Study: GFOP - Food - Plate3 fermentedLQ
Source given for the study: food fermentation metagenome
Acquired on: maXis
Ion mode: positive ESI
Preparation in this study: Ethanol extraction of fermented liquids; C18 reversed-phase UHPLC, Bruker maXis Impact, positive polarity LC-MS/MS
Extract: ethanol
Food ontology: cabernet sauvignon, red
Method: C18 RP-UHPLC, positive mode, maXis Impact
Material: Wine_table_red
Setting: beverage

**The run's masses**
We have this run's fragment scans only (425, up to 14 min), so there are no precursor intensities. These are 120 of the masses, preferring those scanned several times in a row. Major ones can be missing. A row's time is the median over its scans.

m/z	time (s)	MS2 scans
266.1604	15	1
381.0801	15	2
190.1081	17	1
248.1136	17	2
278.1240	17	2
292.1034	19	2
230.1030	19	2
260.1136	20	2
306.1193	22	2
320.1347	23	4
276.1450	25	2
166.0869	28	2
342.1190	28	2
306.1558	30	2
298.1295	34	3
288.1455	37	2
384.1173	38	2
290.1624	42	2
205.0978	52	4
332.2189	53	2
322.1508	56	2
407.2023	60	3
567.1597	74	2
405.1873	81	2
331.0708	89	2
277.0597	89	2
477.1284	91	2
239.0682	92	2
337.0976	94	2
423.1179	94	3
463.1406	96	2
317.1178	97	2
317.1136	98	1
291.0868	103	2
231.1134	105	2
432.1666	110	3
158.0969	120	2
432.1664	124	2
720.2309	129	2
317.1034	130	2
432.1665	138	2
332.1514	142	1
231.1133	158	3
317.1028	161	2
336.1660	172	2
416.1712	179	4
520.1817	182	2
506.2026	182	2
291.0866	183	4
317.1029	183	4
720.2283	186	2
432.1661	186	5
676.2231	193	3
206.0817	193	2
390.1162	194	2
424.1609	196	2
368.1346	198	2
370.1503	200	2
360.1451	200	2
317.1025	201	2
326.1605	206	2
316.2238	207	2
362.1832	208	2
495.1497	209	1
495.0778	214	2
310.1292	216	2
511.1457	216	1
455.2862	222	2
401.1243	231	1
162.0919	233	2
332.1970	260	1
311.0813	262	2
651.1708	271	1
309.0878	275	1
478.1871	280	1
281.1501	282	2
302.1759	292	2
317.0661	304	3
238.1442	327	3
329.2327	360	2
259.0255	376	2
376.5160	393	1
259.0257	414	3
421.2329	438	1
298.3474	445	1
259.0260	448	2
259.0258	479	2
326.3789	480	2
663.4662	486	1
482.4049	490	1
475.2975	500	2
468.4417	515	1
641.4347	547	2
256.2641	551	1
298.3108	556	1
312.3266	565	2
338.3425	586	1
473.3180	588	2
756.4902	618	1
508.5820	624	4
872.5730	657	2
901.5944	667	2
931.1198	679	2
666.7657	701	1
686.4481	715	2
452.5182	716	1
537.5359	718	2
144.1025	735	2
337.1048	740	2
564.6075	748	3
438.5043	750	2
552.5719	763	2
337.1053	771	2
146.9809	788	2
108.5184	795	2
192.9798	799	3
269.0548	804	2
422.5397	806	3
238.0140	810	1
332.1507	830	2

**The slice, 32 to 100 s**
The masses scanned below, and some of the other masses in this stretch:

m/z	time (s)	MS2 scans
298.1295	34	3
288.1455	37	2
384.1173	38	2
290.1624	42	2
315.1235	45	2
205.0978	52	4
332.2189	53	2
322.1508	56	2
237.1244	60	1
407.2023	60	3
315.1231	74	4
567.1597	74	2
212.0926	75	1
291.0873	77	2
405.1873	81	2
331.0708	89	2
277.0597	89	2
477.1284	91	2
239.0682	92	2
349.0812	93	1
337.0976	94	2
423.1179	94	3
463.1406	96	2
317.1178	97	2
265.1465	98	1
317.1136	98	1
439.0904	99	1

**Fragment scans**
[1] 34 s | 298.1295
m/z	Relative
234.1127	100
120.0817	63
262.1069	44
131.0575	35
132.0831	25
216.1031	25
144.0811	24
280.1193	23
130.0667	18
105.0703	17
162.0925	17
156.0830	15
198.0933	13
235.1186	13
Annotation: Likely formula C14H19NO6 ([M+H]+, ion C14H20NO6+). Estimated probability 0.97. Likely class: Carboxylic acids and derivatives.
Chance of each structure for C14H19NO6 [M+H]+:
  O=C(O)C(Cc1ccccc1)NCC1(O)OCC(O)C1O: 0.28
  O=CC(NC(Cc1ccccc1)C(=O)O)C(O)C(O)CO (in silico): 0.05
  O=C(O)C(Cc1ccccc1)N=CC(O)C(O)C(O)CO (in silico): 0.03
  other: 0.64

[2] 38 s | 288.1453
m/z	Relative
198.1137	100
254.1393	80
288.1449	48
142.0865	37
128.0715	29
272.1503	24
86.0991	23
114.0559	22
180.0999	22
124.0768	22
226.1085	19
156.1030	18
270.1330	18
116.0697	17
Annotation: Formula C13H21NO6 ([M+H]+), rings plus double bonds: 4. No structure assigned.

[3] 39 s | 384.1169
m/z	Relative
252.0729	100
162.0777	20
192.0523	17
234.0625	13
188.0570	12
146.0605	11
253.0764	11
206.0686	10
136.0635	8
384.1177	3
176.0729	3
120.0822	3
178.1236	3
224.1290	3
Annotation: Formula C14H17N5O8, ion [M+H]+. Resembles S-N6-succinyladenosine (O=C(O)CC(Nc1ncnc2c1ncn2C1OC(CO)C(O)C1O)C(=O)O) but not peak for peak; possibly an isomer. (Nucleosides, nucleotides, and analogues / Purine nucleosides)

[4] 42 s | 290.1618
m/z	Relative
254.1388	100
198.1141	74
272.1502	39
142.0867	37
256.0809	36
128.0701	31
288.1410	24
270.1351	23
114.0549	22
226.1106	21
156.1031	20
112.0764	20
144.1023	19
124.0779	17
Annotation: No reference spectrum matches. No confident formula. Low-mass fragments fit 156.1031 C8H14NO2+, 144.1023 C7H14NO2+, 142.0867 C7H12NO2+, 114.0549 C5H8NO2+, 112.0764 C6H10NO+.

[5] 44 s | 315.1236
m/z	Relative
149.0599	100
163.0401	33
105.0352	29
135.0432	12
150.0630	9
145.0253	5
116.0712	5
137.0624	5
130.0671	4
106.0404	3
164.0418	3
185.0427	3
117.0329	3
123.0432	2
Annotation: Likely formula C18H18O5 ([M+H]+, ion C18H19O5+). Estimated probability 0.87.
Chance of each structure for C18H18O5 [M+H]+:
  Diethylene glycol dibenzoate, O=C(OCCOCCOC(=O)c1ccccc1)c1ccccc1: 0.34
  COc1ccc2c(c1)OC1c3cc(OC)c(OC)cc3OCC21: 0.07
  other: 0.59

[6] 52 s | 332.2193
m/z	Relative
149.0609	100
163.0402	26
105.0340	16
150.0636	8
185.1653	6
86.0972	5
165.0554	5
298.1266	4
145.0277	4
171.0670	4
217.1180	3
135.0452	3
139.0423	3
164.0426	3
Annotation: Likely formula C15H29N3O5 ([M+H]+, ion C15H30N3O5+). Estimated probability 0.73.

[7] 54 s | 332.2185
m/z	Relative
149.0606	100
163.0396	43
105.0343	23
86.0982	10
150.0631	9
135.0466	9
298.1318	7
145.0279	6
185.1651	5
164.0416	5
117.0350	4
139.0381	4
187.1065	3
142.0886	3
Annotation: Likely formula C15H29N3O5 ([M+H]+, ion C15H30N3O5+). Estimated probability 0.73.

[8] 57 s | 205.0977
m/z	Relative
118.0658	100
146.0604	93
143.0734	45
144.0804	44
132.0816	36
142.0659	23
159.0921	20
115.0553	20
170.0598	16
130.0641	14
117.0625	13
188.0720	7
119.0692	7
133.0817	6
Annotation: [M+H]+ of Tryptophan (C11H12N2O2); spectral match. NC(Cc1c[nH]c2ccccc12)C(=O)O. Class: Organoheterocyclic compounds / Indoles and derivatives.

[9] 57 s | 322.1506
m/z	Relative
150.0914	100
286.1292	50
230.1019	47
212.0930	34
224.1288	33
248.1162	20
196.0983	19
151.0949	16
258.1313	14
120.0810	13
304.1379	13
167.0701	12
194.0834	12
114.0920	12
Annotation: Likely formula C13H23NO8 ([M+H]+, ion C13H24NO8+). Estimated probability 0.94.

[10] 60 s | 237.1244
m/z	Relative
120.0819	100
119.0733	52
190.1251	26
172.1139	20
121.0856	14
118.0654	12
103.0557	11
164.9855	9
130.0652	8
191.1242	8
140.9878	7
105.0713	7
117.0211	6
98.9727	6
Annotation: Likely formula C12H16N2O3 ([M+H]+, ion C12H17N2O3+). Estimated probability 0.93.

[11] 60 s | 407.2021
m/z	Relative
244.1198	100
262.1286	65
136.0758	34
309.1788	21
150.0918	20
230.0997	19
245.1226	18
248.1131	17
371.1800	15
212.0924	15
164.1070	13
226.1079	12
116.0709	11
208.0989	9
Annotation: Likely formula C17H30N2O9 ([M+H]+, ion C17H31N2O9+). Estimated probability 0.98. Likely class: Carboxylic acids and derivatives.

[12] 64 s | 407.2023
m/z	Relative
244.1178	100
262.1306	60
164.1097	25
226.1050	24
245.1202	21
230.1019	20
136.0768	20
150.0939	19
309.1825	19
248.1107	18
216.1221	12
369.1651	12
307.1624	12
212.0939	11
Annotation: Likely formula C17H30N2O9 ([M+H]+, ion C17H31N2O9+).

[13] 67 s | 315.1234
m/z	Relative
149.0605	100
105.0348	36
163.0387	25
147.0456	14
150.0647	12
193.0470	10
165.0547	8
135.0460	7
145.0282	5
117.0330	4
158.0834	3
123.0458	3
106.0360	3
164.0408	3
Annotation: Tentatively Diethylene glycol dibenzoate, O=C(OCCOCCOC(=O)c1ccccc1)c1ccccc1 or a related isomer (C18H18O5, [M+H]+). This scan alone may not settle the call. Estimated probability 0.60.
Chance of each structure for C18H18O5 [M+H]+:
  Diethylene glycol dibenzoate, O=C(OCCOCCOC(=O)c1ccccc1)c1ccccc1: 0.36
  other: 0.64

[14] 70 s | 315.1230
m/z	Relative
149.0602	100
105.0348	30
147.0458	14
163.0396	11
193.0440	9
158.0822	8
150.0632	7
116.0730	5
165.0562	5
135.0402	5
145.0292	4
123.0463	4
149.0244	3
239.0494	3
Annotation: Tentatively Diethylene glycol dibenzoate, O=C(OCCOCCOC(=O)c1ccccc1)c1ccccc1 or a related isomer (C18H18O5, [M+H]+). This scan alone may not settle the call. Estimated probability 0.60.
Chance of each structure for C18H18O5 [M+H]+:
  Diethylene glycol dibenzoate, O=C(OCCOCCOC(=O)c1ccccc1)c1ccccc1: 0.36
  other: 0.64

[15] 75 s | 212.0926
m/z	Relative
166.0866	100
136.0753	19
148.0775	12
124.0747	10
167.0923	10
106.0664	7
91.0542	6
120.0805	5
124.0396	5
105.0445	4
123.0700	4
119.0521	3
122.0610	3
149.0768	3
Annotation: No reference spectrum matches. Tentative formulas, best first: C10H14NO4+, score 0.86. If right, neutral C10H13NO4, [M+H]+. Mass differences fit CH2O2 to 166.0866, CH2O2 + H2O to 148.0775. Low-mass fragments fit 120.0805 C8H10N+, 91.0542 C7H7+.

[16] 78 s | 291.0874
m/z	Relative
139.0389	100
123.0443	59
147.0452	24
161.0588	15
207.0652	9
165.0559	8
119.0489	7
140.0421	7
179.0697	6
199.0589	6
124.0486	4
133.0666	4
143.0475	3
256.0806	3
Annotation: C15H14O6, seen as [M+H]+. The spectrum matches epicatechin, Oc1cc(O)c2c(c1)OC(c1ccc(O)c(O)c1)C(O)C2 (MSI level 2). The isomer 3`,4,4`,5,7-Pentahydroxyflavan (Oc1cc(O)c2c(c1)OC(c1ccc(O)c(O)c1)CC2O) fits about as well. (Phenylpropanoids and polyketides > Flavonoids)

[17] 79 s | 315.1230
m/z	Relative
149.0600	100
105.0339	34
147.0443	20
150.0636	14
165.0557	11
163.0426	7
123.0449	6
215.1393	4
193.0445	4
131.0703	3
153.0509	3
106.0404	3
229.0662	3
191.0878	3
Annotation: [M+H]+ of C18H18O5, probably Diethylene glycol dibenzoate, O=C(OCCOCCOC(=O)c1ccccc1)c1ccccc1. Estimated probability 0.81.
Chance of each structure for C18H18O5 [M+H]+:
  Diethylene glycol dibenzoate, O=C(OCCOCCOC(=O)c1ccccc1)c1ccccc1: 0.81
  other: 0.19

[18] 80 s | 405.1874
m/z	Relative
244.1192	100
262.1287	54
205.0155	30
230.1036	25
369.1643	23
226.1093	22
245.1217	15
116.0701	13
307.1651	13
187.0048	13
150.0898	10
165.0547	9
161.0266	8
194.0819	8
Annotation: Likely formula C17H28N2O9 ([M+H]+, ion C17H29N2O9+). Estimated probability 0.91. Likely class: Carboxylic acids and derivatives.

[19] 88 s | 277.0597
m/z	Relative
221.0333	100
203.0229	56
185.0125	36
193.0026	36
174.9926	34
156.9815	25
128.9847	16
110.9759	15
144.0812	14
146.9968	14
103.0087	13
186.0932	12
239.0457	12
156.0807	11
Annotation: Reads as metal adduct ion. Estimated probability 0.82.

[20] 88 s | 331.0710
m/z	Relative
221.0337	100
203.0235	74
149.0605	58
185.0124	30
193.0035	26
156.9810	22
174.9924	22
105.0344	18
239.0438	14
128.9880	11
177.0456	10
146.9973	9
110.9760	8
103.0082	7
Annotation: Reads as calcium adduct ion (CaC12H19O8+). Estimated probability 0.59.

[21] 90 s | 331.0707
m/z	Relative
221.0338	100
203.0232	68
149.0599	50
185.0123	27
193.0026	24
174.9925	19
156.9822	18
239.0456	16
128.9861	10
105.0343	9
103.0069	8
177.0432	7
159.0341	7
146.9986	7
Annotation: Reads as calcium adduct ion (CaC12H19O8+). Estimated probability 0.59.

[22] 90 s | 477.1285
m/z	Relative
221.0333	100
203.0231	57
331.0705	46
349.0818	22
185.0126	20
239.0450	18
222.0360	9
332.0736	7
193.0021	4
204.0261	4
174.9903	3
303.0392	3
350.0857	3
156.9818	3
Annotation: Reads as metal adduct ion. Estimated probability 0.73.

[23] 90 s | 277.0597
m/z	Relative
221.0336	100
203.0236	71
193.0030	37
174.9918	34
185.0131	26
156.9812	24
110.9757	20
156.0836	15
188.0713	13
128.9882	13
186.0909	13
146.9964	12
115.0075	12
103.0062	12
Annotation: Reads as metal adduct ion. Estimated probability 0.82.

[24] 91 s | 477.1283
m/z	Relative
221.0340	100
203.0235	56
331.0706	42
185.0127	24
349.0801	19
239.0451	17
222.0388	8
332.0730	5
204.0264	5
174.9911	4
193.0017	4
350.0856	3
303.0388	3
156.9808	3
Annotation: Reads as metal adduct ion. This scan alone may not settle the call. Estimated probability 0.72.

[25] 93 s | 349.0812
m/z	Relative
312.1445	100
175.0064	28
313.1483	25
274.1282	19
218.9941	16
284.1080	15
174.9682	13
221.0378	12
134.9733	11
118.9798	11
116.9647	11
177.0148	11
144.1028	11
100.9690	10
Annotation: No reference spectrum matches. No confident formula. Low-mass fragments fit 144.1028 C7H14NO2+.

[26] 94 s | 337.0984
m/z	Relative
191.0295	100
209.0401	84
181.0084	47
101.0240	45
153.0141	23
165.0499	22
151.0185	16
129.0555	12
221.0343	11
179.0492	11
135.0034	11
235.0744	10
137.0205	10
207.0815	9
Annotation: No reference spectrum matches. No confident formula. Low-mass fragments fit 129.0555 C6H9O3+, 101.0240 C4H5O3+.

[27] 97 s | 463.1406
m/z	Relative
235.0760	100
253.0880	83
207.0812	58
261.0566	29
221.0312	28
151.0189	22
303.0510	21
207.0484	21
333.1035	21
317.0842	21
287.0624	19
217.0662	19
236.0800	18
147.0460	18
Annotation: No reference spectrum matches. No confident formula. Mass differences fit C6H10O4 to 317.0842.

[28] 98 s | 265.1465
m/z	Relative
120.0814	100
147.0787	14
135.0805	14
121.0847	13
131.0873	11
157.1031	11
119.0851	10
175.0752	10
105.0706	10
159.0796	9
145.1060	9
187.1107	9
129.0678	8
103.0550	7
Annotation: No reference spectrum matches. No confident formula. Low-mass fragments fit 120.0814 C8H10N+, 105.0706 C8H9+, 103.0550 C8H7+. Commonly read as 120.0814 (phenylalanine immonium), though other structures fit.

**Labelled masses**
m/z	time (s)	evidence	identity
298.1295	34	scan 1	probably C14H19NO6 [M+H]+
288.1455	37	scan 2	probably C13H21NO6 [M+H]+
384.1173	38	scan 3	tentatively S-N6-succinyladenosine or an isomer, C14H17N5O8 [M+H]+
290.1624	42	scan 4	unassigned
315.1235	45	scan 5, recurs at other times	probably C18H18O5 [M+H]+ (perhaps background, or a peak's tail)
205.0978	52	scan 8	putatively Tryptophan, C11H12N2O2 [M+H]+
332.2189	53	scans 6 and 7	probably C15H29N3O5 [M+H]+
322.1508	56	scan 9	probably C13H23NO8 [M+H]+
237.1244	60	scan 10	probably C12H16N2O3 [M+H]+
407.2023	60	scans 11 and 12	probably C17H30N2O9 [M+H]+
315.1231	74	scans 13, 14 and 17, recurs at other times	likely Diethylene glycol dibenzoate, C18H18O5 [M+H]+, usually a lab contaminant (perhaps background, or a peak's tail)
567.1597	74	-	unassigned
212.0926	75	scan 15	unassigned
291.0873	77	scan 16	putatively epicatechin or an isomer, C15H14O6 [M+H]+
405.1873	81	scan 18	probably C17H28N2O9 [M+H]+
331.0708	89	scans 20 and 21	probably a calcium adduct ion
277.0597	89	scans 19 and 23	probably a metal adduct ion
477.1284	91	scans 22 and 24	probably a metal adduct ion
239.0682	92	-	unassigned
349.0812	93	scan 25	unassigned
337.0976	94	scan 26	unassigned
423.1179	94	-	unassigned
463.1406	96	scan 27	unassigned
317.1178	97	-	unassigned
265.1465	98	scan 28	unassigned
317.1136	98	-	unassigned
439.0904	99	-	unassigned